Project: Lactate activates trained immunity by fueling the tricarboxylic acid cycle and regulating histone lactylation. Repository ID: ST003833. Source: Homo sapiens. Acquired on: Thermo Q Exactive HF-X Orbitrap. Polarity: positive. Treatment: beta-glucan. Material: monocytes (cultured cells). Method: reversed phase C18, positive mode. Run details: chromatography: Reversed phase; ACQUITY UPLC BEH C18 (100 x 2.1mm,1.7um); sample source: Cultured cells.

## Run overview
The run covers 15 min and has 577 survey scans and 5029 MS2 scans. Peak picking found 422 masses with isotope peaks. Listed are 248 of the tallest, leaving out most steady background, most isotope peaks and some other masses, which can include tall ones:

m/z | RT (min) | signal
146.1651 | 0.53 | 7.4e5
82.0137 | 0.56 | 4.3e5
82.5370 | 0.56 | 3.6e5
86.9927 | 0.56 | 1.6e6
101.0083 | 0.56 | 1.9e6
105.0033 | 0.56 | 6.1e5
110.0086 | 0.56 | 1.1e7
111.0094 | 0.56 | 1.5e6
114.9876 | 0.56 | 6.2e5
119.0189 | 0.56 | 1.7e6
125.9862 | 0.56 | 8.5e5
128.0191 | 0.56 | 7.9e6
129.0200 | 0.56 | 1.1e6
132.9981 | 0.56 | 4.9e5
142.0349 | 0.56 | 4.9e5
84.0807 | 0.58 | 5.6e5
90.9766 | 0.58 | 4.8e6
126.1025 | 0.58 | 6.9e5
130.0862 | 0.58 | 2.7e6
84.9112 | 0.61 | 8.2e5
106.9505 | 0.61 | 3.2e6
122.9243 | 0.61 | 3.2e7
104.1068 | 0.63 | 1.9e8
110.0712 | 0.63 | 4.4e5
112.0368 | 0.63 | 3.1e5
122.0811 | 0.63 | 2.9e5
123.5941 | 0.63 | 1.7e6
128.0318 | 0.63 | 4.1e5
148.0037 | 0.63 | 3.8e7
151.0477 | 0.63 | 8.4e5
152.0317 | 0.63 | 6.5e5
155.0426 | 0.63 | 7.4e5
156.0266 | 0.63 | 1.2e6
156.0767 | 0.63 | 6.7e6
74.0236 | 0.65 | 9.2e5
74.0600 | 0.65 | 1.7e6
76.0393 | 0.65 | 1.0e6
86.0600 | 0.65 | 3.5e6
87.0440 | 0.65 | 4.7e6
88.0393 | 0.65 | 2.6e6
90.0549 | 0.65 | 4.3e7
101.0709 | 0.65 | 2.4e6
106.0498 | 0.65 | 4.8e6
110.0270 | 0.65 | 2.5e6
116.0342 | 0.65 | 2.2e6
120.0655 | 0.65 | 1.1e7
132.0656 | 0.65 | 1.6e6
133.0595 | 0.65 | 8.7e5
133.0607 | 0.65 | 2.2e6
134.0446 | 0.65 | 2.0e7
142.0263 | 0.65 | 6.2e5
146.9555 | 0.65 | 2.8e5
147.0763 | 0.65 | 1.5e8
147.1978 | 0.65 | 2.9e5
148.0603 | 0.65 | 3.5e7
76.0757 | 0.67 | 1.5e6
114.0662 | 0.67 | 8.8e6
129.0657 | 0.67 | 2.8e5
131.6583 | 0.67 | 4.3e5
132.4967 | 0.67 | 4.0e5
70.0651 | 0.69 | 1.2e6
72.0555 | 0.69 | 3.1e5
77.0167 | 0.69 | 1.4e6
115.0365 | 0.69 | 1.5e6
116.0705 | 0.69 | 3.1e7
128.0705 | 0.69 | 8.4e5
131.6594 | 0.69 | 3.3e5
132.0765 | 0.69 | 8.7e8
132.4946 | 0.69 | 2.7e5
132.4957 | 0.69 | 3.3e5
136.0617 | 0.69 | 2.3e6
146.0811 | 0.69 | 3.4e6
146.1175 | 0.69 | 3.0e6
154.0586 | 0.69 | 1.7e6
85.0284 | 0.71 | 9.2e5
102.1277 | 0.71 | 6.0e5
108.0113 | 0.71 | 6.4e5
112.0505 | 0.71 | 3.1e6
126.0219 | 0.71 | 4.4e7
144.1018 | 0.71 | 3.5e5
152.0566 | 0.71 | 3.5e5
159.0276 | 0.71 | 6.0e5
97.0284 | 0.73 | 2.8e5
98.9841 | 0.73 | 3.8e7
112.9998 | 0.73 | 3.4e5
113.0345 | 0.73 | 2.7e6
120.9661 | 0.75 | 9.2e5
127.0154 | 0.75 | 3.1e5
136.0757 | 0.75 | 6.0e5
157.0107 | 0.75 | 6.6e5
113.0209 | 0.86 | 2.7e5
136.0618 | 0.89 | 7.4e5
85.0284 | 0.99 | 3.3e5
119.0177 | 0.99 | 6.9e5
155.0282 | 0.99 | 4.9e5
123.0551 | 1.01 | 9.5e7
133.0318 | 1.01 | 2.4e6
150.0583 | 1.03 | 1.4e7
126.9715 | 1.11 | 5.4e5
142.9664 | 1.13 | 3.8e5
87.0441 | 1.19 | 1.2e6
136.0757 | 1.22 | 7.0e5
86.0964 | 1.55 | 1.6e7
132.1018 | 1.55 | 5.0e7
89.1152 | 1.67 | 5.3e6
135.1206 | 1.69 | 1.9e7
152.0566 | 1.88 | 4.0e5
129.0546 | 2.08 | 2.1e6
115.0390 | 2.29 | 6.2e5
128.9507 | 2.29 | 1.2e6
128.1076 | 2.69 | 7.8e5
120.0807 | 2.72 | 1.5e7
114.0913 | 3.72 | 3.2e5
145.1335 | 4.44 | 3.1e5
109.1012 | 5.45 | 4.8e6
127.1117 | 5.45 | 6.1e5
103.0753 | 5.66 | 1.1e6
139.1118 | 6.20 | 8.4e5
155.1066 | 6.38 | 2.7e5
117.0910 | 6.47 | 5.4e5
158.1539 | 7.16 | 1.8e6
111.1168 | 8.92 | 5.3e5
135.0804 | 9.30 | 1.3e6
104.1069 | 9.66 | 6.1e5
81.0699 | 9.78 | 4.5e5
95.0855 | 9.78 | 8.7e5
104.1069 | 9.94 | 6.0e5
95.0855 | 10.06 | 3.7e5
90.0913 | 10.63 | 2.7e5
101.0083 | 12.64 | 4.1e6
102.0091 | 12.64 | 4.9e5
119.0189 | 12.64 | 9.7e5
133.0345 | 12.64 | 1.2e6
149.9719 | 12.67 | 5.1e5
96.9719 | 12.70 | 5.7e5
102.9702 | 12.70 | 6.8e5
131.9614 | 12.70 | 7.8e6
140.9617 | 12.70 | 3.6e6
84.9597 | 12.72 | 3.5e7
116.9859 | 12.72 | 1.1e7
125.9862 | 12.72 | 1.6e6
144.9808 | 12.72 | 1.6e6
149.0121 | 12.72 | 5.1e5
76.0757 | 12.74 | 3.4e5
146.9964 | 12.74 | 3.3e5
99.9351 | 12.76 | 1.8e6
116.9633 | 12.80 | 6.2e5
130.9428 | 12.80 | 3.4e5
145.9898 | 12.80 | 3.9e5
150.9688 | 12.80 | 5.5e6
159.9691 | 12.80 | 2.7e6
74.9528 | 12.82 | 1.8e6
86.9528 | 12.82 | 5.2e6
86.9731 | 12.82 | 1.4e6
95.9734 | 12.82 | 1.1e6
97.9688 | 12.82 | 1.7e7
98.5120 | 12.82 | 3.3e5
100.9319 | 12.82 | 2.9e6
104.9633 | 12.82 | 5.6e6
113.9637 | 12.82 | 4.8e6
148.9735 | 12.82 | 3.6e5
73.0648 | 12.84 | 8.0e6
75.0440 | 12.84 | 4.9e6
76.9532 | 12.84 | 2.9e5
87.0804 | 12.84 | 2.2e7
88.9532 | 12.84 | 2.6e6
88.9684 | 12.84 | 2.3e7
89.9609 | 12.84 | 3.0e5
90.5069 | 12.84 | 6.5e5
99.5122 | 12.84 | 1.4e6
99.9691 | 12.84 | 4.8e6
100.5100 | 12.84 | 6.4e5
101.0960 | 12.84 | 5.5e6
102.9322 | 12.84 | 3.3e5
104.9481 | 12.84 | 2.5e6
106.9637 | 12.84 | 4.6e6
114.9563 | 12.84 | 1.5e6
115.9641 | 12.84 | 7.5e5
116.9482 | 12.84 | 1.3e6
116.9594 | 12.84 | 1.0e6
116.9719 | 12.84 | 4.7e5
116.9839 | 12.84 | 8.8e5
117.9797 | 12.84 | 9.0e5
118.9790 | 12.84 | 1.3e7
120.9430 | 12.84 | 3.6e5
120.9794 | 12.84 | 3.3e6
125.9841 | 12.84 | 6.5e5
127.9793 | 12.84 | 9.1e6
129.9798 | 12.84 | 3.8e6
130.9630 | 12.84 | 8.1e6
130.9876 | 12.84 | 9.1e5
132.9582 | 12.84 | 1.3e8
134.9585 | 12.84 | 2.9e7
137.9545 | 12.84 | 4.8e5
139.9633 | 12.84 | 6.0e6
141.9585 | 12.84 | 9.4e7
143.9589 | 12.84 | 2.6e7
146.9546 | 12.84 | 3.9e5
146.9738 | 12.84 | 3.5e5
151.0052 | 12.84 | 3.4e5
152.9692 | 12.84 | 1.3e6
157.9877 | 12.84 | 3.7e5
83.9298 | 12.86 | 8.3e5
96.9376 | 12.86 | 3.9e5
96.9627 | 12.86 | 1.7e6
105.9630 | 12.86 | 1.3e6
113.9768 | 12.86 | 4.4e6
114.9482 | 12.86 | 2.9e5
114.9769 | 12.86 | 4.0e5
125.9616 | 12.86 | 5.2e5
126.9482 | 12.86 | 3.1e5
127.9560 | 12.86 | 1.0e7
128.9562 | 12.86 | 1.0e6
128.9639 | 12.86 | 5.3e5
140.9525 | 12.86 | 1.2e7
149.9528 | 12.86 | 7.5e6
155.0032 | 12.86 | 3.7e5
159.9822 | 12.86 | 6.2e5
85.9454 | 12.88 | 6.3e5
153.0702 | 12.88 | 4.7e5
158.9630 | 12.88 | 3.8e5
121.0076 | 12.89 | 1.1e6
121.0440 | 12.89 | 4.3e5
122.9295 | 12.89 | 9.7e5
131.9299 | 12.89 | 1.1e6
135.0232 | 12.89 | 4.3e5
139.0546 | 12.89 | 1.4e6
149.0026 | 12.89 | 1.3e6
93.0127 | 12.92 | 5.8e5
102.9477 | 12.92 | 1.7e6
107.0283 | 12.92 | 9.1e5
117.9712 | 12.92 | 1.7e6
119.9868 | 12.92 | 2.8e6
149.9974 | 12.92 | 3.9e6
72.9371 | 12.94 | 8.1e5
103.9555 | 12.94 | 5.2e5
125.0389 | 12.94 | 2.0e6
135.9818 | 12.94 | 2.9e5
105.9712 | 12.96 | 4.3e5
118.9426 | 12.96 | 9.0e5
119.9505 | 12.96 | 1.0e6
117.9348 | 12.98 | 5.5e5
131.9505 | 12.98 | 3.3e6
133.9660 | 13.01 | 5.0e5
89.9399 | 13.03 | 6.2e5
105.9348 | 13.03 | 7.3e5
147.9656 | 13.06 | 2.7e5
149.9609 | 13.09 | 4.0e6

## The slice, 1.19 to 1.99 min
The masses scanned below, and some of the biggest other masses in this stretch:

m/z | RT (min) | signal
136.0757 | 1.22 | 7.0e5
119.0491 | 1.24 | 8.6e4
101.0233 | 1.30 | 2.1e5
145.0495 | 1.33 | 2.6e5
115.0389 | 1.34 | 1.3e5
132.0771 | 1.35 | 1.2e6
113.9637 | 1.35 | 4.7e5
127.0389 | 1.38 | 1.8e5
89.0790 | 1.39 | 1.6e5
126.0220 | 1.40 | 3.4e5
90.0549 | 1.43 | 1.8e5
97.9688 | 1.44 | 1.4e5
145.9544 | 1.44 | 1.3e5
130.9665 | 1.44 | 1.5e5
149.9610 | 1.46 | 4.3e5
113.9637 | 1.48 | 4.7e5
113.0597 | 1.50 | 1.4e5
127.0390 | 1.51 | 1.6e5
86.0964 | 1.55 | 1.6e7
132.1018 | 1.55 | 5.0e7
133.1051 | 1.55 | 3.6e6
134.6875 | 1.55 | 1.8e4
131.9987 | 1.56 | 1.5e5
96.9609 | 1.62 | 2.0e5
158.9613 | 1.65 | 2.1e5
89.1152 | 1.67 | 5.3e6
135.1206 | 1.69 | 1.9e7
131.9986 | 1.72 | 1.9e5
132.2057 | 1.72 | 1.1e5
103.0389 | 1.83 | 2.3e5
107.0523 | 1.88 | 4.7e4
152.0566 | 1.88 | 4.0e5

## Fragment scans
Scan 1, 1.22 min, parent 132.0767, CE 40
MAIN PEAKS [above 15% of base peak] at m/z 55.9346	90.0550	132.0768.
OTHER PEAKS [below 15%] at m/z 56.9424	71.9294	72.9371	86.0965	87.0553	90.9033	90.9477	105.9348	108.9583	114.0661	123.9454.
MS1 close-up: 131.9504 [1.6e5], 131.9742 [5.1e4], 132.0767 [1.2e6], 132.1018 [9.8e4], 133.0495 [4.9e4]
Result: [M+H]+ of C4H9N3O2; best candidate, uncertain: Creatine, CN(CC(=O)O)C(=N)N. Likely class: Carboxylic acids and derivatives. This scan alone may not settle the call.
Peaks: 87.0553 C3H7N2O+ (CH3NO lost) | 90.0550 C3H8NO2+ (CH2N2 lost) | 132.0768 precursor
Candidates for C4H9N3O2 [M+H]+, with the chance of each: Creatine, CN(CC(=O)O)C(=N)N (69%) | 2-carbamimidamidopropanoic acid, CC(NC(=N)N)C(=O)O (5%) | not listed (26%)

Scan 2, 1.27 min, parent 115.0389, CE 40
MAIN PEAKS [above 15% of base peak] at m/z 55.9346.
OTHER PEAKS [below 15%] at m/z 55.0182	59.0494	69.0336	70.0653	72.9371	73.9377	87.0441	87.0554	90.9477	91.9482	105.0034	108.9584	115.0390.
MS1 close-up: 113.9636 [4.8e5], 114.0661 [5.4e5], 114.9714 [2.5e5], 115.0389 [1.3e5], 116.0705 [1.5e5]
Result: Ion formula probably C5H7O3+. This spectrum alone may not be enough to confirm it. Some main peaks are unassigned, so the spectrum may be mixed. The spectrum may be mixed.

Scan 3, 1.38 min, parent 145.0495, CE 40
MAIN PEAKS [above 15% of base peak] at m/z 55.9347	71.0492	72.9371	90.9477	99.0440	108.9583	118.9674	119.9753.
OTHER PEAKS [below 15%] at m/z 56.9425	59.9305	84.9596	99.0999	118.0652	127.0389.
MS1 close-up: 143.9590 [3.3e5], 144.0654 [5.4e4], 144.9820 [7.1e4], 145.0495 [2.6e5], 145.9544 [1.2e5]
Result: Ion formula probably C6H9O4+. Another ion of the same compound would help confirm this. Some main peaks are unassigned, so the spectrum may be mixed.

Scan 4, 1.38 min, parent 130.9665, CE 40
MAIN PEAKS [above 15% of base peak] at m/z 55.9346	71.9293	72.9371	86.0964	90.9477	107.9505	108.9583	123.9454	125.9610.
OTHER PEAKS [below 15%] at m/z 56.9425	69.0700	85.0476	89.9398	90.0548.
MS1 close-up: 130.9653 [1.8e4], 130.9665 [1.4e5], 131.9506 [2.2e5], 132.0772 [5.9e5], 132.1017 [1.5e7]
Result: Reads as inorganic or metal-containing ion.

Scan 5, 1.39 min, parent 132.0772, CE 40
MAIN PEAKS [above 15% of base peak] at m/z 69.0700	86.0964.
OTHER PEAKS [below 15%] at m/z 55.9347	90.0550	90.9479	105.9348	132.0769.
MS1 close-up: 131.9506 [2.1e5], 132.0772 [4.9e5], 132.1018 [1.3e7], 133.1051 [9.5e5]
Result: Composition C4H10N3O2+; not identified further. Some main peaks are unassigned, so the spectrum may be mixed. The spectrum may be mixed.

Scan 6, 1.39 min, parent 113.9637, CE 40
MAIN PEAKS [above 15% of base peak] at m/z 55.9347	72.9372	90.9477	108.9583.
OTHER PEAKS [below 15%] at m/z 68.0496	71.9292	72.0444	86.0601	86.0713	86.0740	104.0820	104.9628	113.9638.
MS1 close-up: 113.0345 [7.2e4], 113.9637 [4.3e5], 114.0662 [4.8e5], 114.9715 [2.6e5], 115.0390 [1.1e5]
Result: Reads as inorganic or metal-containing ion. The spectrum may be mixed.

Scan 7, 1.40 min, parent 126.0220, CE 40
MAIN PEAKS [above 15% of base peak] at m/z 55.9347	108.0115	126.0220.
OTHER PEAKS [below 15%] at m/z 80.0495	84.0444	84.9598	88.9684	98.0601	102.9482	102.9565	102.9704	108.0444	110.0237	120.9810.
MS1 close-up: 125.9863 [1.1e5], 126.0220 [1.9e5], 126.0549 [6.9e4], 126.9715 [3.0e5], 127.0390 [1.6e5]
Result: Composition C2H8NO3S+; not identified further. Some main peaks are unassigned, so the spectrum may be mixed. The spectrum may be mixed.

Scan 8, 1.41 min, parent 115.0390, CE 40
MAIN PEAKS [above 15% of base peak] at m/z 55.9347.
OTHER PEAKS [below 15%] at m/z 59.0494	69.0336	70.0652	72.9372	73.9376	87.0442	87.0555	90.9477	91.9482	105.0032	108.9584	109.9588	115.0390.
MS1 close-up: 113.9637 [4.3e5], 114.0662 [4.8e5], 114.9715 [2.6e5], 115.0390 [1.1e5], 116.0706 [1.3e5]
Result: Ion formula probably C5H7O3+. This spectrum alone may not be enough to confirm it. Some main peaks are unassigned, so the spectrum may be mixed. The spectrum may be mixed.

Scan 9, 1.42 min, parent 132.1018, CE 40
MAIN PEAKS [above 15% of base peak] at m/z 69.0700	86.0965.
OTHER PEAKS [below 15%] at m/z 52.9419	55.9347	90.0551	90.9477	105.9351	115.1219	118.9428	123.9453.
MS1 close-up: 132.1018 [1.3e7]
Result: [M+H]+ of C6H13NO2; a weak lead is Isoleucine, CCC(C)C(N)C(=O)O or something close to it. Likely class: Carboxylic acids and derivatives.
Peaks: 69.0700 C5H9+ (CH5NO2 lost) | 86.0965 C5H12N+ (CH2O2 lost) | 90.0551 C3H8NO2+ (C3H6 lost)

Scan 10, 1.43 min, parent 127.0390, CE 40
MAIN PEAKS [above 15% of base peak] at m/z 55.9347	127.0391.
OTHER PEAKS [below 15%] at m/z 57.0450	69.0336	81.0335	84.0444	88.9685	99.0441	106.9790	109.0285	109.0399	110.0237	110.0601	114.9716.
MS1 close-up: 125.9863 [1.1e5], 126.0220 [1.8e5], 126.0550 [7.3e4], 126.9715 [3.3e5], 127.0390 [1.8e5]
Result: Ion formula probably C6H7O3+. Some main peaks are unassigned, so the spectrum may be mixed. The spectrum may be mixed.

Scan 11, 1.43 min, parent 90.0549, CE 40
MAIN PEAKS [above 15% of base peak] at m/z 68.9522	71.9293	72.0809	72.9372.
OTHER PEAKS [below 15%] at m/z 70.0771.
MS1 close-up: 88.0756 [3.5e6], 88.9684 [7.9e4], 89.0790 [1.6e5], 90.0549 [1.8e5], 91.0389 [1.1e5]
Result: Composition C3H8NO2+; not identified further. May be an in-source fragment. Some main peaks are unassigned, so the spectrum may be mixed.

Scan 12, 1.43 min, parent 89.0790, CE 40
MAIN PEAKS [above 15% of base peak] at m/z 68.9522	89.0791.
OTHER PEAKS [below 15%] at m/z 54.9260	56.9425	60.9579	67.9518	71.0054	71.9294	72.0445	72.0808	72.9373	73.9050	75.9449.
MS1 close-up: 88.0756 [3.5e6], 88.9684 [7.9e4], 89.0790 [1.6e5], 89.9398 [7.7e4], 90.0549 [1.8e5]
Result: No formula scored well. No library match. The spectrum may be mixed.

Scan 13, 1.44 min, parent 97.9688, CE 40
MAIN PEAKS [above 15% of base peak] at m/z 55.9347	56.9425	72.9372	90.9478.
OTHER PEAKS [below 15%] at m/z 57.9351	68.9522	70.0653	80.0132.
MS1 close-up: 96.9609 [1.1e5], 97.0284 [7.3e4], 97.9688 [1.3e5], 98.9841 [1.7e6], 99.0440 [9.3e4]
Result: Reads as inorganic or metal-containing ion.

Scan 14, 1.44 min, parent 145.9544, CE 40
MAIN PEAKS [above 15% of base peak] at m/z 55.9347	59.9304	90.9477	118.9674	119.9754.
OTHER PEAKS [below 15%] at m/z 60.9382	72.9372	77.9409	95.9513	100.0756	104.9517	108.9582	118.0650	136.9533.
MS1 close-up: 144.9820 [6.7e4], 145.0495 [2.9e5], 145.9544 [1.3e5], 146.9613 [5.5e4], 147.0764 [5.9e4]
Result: Reads as inorganic or metal-containing ion.

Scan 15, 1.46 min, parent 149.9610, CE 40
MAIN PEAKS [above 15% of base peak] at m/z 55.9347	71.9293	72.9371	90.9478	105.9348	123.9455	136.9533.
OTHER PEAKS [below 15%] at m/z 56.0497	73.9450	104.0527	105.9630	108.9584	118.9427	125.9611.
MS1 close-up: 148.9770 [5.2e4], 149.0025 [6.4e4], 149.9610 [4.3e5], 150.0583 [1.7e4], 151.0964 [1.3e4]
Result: Reads as inorganic or metal-containing ion.

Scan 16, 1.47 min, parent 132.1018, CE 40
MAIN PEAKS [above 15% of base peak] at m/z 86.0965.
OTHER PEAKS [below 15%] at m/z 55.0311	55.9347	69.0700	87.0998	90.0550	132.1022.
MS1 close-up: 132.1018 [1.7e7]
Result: [M+H]+ of C6H13NO2; a weak lead is Isoleucine, CCC(C)C(N)C(=O)O or something close to it. Likely class: Carboxylic acids and derivatives.
Peaks: 69.0700 C5H9+ (CH5NO2 lost) | 86.0965 C5H12N+ (CH2O2 lost) | 90.0550 C3H8NO2+ (C3H6 lost) | 132.1022 precursor

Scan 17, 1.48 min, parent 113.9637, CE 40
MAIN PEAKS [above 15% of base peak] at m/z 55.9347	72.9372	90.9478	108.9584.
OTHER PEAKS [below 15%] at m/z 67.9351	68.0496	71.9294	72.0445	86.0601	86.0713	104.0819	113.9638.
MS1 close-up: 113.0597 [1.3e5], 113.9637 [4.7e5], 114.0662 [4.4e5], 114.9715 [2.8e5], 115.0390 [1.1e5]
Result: Reads as iron adduct ion (FeC2H4NO+). The spectrum may be mixed.

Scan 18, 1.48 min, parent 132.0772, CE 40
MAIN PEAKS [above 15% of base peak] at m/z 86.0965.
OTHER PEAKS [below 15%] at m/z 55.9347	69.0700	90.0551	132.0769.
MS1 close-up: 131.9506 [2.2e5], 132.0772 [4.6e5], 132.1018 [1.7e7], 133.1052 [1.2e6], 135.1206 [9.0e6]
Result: Composition C4H10N3O2+; not identified further. Some main peaks are unassigned, so the spectrum may be mixed. The spectrum may be mixed.

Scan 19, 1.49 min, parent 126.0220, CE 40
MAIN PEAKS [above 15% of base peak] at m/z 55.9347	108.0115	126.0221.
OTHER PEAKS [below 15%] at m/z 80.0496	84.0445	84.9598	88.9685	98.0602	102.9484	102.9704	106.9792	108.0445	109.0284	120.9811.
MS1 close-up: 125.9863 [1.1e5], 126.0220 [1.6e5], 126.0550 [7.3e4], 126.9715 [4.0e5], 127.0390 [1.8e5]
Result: Composition C2H8NO3S+; not identified further. Some main peaks are unassigned, so the spectrum may be mixed. The spectrum may be mixed.

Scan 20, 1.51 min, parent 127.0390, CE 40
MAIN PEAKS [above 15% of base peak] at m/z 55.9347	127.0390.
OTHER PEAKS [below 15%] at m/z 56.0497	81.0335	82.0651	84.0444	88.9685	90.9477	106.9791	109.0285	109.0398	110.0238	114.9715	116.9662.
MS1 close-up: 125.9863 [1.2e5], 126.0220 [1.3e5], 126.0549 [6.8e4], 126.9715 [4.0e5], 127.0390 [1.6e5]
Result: Ion formula probably C6H7O3+. Some main peaks are unassigned, so the spectrum may be mixed. The spectrum may be mixed.

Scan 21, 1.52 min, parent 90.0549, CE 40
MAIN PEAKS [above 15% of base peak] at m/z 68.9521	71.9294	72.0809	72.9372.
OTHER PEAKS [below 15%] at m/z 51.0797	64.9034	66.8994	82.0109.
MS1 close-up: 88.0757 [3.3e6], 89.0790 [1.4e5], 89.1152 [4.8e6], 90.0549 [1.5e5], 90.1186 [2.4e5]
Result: Composition C3H8NO2+; not identified further. May be an in-source fragment. Some main peaks are unassigned, so the spectrum may be mixed. The spectrum may be mixed.

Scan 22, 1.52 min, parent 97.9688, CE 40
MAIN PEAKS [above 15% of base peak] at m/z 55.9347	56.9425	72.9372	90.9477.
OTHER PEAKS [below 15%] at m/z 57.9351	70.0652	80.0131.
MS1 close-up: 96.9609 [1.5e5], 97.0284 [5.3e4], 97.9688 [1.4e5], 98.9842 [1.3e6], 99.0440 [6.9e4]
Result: Reads as inorganic or metal-containing ion.

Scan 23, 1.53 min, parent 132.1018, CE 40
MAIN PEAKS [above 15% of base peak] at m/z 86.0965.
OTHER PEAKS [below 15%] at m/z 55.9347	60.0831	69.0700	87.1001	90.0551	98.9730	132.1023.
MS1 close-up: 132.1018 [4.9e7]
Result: Likely formula C6H13NO2 ([M+H]+, ion C6H14NO2+). Likely class: Carboxylic acids and derivatives.
Peaks: 69.0700 C5H9+ (CH5NO2 lost) | 86.0965 C5H12N+ (CH2O2 lost) | 132.1023 precursor
Candidates for C6H13NO2 [M+H]+, with the chance of each: 2-(propylamino)propanoic acid, CCCNC(C)C(=O)O (10%) | Leucine, CC(C)CC(N)C(=O)O (9%) | not listed (81%)

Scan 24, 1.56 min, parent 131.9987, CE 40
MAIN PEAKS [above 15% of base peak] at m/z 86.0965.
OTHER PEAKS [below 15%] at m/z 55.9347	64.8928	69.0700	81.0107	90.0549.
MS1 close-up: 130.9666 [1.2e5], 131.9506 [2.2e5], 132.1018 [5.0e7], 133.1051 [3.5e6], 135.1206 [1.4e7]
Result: No formula scored well. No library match. The spectrum may be mixed.

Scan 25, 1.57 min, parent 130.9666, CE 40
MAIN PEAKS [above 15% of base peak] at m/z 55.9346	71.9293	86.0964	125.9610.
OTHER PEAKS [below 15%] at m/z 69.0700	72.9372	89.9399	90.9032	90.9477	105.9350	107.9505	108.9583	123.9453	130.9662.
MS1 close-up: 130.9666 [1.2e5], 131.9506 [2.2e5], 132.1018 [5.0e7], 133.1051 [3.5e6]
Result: Reads as inorganic or metal-containing ion. The spectrum may be mixed.

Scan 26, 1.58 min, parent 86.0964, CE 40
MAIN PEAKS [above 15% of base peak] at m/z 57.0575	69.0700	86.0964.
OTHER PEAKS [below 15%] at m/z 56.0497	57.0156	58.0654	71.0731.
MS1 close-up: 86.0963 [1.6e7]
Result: Appears at about the same time as scan 9, whose fragments include this mass, so it may be a piece formed before the scan. From this scan alone: Composition C5H12N+; not identified further.
Peaks: 56.0497 C3H6N+ (C2H6 lost) | 58.0654 C3H8N+ (C2H4 lost) | 69.0700 C5H9+ (NH3 lost) | 86.0964 precursor

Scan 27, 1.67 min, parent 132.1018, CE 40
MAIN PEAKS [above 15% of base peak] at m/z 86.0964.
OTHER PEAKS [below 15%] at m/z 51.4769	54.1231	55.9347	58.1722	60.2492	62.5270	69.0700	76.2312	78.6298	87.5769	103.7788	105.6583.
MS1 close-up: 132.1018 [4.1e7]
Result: [M+H]+ of C6H13NO2; a weak lead is Isoleucine, CCC(C)C(N)C(=O)O or something close to it. Likely class: Carboxylic acids and derivatives.
Peaks: 86.0964 C5H12N+ (CH2O2 lost)

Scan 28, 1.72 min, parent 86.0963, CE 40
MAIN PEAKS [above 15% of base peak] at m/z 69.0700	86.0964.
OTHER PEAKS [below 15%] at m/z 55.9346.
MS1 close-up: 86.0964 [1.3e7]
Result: This mass peaks at the same time as that of scan 9, which has this ion among its fragments, so it may be a piece formed before the scan. Going by this scan only: Composition C5H12N+; not identified further. This scan alone may not settle the call.
Peaks: 69.0700 C5H9+ (NH3 lost) | 86.0964 precursor

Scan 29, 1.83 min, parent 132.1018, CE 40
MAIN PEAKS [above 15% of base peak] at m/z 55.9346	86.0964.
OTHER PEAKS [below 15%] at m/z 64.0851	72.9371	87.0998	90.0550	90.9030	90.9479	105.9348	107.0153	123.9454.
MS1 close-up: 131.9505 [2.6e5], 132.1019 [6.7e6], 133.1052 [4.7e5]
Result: [M+H]+ of C6H13NO2; a weak lead is Isoleucine, CCC(C)C(N)C(=O)O or something close to it. Likely class: Carboxylic acids and derivatives.
Peaks: 86.0964 C5H12N+ (CH2O2 lost) | 90.0550 C3H8NO2+ (C3H6 lost)

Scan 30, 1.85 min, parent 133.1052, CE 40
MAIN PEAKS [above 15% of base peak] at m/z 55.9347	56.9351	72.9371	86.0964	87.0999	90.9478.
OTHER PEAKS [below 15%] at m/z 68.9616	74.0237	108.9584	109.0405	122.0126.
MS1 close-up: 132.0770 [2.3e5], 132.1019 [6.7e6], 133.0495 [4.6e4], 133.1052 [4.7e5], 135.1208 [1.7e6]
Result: Composition C6H14NO2+; not identified further. What was isolated is the M+1 isotope of that ion.

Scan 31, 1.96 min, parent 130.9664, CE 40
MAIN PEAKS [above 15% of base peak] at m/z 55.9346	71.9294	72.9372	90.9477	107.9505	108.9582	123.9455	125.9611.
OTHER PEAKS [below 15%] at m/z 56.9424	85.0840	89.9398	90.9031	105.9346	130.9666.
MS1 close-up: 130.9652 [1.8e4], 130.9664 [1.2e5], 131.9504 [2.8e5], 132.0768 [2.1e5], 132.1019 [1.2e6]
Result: Reads as inorganic or metal-containing ion.

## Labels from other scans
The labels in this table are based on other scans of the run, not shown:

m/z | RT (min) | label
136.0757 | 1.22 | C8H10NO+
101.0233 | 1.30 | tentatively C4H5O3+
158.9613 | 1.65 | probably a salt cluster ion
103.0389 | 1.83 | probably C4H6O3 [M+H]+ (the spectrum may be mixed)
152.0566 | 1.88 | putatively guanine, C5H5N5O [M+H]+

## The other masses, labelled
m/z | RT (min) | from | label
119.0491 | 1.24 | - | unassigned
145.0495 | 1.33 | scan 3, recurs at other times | tentatively C6H9O4+ (the spectrum may be mixed) (perhaps background, or a peak's tail)
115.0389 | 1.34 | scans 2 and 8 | tentatively C5H7O3+ (the spectrum may be mixed)
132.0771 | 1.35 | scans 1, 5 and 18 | tentatively Creatine, C4H9N3O2 [M+H]+
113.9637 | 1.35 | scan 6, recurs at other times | probably an inorganic or metal-containing ion (perhaps background, or a peak's tail)
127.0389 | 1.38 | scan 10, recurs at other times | tentatively C6H7O3+ (the spectrum may be mixed) (perhaps background, or a peak's tail)
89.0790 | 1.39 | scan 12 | unassigned
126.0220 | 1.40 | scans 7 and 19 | probably C2H8NO3S+ (the spectrum may be mixed)
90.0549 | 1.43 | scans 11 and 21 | probably C3H8NO2+ (the spectrum may be mixed)
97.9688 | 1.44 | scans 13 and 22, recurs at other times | probably an inorganic or metal-containing ion (perhaps background, or a peak's tail)
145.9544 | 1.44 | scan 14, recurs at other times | probably an inorganic or metal-containing ion (perhaps background, or a peak's tail)
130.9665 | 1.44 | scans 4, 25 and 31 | probably an inorganic or metal-containing ion
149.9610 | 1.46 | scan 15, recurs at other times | probably an inorganic or metal-containing ion (perhaps background, or a peak's tail)
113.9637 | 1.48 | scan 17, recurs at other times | probably an iron adduct ion (perhaps background, or a peak's tail)
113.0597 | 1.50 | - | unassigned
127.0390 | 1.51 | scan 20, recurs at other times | tentatively C6H7O3+ (the spectrum may be mixed) (perhaps background, or a peak's tail)
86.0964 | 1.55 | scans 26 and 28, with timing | C5H12N+, probably an in-source fragment of the molecule that gives 132.1018 (tentatively Isoleucine or an isomer)
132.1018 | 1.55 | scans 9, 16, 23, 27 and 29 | tentatively Isoleucine or an isomer, C6H13NO2 [M+H]+
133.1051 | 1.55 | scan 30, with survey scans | probably an isotope peak of 132.1018
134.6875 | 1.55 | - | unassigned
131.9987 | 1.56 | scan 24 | unassigned
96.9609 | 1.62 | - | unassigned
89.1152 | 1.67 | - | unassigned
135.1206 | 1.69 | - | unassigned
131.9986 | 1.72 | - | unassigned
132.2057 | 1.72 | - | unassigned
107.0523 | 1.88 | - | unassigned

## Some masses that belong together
- At 1.55 min, 2 masses probably come from one molecule, tentatively Isoleucine or an isomer (C6H13NO2): 132.1018 [M+H]+ and 86.0964 fragment.